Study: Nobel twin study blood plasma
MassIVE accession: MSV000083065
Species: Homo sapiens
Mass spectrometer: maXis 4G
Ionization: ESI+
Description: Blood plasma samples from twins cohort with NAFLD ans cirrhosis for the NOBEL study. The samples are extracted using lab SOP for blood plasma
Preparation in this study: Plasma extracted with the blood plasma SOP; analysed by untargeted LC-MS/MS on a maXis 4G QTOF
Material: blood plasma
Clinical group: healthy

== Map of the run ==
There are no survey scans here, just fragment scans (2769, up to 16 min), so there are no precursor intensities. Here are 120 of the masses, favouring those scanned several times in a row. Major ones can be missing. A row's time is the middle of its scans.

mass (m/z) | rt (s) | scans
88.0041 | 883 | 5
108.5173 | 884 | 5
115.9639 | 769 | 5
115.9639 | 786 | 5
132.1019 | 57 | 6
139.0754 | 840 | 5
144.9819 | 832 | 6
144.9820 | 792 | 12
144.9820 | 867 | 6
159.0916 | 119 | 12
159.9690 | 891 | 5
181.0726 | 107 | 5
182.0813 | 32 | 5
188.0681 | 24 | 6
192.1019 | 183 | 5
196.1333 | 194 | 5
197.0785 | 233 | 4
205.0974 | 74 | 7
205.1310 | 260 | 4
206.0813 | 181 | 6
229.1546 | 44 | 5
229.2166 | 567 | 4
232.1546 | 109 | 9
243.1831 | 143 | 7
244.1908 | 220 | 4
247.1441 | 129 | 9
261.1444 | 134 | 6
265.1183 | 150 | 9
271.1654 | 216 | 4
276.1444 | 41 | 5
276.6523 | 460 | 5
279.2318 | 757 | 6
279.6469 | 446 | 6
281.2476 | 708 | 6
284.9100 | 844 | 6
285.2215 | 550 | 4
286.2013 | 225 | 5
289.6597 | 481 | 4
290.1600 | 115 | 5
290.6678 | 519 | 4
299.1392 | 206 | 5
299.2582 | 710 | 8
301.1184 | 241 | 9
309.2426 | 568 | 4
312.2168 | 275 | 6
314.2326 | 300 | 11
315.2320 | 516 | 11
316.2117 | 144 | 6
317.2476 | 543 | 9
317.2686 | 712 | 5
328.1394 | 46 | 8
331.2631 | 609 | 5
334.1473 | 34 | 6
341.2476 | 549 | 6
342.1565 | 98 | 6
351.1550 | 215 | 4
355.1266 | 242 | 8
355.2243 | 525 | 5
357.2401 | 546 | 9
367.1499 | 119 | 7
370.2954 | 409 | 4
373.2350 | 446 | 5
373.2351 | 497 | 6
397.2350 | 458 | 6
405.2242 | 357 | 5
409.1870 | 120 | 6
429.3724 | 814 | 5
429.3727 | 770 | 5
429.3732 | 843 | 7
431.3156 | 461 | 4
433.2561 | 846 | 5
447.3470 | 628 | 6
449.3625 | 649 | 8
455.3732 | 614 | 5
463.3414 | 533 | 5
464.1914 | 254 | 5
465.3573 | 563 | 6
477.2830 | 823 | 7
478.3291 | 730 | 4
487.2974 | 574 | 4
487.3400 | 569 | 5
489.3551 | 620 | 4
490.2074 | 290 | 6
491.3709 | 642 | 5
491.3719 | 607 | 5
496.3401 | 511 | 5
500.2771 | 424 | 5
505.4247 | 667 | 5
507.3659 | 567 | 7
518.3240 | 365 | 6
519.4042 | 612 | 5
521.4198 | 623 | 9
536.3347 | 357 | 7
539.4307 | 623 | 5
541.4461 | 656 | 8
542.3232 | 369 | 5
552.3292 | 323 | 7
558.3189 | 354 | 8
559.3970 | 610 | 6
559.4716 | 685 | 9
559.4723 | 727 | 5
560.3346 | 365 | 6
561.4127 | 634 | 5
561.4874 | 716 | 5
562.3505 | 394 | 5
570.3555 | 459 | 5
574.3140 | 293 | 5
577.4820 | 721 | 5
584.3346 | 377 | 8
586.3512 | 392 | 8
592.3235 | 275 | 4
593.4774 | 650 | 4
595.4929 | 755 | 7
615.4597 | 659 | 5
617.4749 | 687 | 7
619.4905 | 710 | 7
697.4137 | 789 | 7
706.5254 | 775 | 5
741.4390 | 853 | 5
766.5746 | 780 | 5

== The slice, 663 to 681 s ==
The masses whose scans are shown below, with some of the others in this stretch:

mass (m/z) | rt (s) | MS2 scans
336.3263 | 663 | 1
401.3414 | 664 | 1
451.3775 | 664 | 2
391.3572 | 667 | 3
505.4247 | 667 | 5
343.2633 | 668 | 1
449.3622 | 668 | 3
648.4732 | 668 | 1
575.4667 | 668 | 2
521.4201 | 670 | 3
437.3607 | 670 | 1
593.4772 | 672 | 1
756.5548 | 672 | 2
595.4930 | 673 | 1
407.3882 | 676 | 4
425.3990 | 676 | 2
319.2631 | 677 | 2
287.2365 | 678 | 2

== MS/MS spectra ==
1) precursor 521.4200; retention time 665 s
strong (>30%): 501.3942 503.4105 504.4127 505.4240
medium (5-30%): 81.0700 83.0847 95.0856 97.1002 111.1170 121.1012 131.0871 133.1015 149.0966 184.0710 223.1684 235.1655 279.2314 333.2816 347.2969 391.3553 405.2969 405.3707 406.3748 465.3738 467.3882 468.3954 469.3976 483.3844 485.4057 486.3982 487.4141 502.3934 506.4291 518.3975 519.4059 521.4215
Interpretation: Neutral losses: 3 H2O to 467.3882. Tentative composition C32H57O5+.

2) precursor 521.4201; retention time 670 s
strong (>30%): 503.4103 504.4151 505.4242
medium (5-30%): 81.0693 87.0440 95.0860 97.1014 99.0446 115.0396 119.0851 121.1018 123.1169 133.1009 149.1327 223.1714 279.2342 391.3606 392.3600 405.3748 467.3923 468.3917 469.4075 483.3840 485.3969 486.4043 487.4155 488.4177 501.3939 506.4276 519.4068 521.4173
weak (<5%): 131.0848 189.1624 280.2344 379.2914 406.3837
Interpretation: Neutral losses: H2O to 503.4103. Composition C32H57O5+; not identified further. A better scan would help confirm this.

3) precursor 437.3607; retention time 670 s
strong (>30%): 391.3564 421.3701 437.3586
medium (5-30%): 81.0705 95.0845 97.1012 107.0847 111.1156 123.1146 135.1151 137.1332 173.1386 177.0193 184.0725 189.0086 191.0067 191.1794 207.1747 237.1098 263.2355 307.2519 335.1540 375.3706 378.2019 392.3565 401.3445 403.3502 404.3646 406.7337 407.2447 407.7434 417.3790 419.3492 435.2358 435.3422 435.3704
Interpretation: Neutral losses: H2O to 419.3492. Small ions: 97.1012 C7H13+. No confident formula. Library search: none.

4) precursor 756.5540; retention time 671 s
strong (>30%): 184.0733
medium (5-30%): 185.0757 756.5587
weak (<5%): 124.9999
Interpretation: [M+H]+ of PC 34:3, C42H78NO8P (rule-based lipid annotation).

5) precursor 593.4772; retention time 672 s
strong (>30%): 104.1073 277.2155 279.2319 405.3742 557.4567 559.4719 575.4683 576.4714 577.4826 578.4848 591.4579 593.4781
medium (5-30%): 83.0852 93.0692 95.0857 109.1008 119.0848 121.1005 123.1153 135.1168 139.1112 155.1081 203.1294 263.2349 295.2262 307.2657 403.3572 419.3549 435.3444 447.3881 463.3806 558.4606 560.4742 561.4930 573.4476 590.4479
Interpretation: Neutral losses: 2 H2O to 557.4567. Composition C36H65O6+; not identified further.

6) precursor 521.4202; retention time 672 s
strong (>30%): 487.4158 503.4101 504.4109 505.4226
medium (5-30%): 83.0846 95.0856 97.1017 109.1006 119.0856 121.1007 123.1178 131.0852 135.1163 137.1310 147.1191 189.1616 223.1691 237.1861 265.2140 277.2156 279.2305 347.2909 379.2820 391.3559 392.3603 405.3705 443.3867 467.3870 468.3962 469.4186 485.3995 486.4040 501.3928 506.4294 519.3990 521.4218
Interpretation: Neutral losses: H2O to 503.4101, 3 H2O to 467.3870. Composition C32H57O5+; not identified further. A better scan would help confirm this.

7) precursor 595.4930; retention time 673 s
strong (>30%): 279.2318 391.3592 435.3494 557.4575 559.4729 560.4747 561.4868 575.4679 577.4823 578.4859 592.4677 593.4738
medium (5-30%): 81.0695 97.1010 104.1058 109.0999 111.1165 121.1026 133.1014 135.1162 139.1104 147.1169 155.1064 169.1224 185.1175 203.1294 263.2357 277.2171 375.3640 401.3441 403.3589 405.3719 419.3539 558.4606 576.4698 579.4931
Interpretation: Neutral losses: H2O to 577.4823, 2 H2O to 559.4729. Tentative composition C36H67O6+.

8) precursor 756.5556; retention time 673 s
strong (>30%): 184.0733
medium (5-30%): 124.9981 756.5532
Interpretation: Level 3: PC 34:3 | C42H78NO8P | [M+H]+.

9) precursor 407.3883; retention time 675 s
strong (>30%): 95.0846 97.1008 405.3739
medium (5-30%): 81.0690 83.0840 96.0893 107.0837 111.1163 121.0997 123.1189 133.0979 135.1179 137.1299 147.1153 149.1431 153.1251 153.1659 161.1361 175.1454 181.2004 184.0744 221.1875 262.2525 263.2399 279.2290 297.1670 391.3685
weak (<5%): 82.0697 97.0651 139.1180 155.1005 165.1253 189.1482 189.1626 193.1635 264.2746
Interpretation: Tentative composition C27H51O2+.

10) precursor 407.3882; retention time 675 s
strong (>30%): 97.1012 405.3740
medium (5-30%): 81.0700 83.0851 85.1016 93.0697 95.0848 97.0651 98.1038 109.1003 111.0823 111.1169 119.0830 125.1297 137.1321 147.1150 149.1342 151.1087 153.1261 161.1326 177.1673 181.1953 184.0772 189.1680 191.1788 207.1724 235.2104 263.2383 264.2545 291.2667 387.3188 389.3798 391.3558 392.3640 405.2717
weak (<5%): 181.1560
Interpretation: Composition C27H51O2+; not identified further.

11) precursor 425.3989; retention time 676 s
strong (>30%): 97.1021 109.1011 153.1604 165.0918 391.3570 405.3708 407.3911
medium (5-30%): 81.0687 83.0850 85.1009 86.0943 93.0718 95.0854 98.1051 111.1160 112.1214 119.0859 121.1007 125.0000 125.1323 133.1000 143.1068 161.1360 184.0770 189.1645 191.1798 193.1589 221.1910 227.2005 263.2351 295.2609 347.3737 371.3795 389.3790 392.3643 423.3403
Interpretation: Tentative composition C27H53O3+.

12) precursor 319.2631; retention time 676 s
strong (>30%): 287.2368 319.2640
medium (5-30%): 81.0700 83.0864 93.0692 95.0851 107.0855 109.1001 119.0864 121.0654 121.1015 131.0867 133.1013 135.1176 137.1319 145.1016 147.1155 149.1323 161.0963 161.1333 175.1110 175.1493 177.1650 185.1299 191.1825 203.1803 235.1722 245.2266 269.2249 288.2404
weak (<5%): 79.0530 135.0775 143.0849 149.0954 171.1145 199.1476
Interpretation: Neutral losses: CH4O to 287.2368. A weak lead: FA 20:4 methyl ester, C21H34O2, [M+H]+.

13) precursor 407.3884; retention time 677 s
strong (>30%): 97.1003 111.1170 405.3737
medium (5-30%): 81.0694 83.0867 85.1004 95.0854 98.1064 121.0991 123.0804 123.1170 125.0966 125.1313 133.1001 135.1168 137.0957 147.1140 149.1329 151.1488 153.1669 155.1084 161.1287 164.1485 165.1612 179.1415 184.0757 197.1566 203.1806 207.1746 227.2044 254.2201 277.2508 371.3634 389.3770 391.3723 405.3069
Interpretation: Neutral losses: H2O to 389.3770. Composition C27H51O2+; not identified further.

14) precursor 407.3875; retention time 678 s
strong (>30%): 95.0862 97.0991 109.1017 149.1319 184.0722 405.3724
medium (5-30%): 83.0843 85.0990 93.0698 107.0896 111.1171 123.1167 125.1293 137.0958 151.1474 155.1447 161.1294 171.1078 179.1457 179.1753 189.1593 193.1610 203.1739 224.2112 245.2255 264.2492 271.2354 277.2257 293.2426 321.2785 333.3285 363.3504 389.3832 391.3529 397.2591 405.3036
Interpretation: Small ions: 149.1319 C11H17+, 123.1167 C9H15+, 111.1171 C8H15+, 109.1017 C8H13+, 93.0698 C7H9+. No confident formula. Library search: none.

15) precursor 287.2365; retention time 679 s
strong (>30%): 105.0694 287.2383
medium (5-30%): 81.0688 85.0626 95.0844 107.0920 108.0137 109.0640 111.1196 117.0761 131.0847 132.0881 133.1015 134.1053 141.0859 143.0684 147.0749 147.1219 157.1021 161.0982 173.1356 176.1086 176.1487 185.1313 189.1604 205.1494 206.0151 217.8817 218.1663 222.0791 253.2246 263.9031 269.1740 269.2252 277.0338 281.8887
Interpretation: Neutral losses: H2O to 269.2252. Composition C20H31O+; not identified further. Possibly formed in the source.

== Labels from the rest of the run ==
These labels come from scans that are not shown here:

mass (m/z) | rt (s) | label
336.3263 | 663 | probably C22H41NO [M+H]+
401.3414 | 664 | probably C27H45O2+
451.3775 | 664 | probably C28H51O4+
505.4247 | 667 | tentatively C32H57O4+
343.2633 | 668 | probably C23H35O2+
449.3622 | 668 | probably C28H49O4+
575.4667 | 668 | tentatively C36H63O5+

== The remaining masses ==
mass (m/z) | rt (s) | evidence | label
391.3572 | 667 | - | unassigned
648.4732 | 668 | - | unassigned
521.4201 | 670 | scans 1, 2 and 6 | tentatively C32H57O5+
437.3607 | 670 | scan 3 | unassigned
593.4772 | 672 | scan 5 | probably C36H65O6+
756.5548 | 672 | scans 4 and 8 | PC 34:3, C42H78NO8P [M+H]+
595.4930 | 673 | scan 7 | tentatively C36H67O6+
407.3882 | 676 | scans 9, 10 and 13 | tentatively C27H51O2+
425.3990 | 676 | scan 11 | tentatively C27H53O3+
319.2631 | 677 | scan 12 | tentatively FA 20:4 methyl ester, C21H34O2 [M+H]+
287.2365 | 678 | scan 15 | probably C20H31O+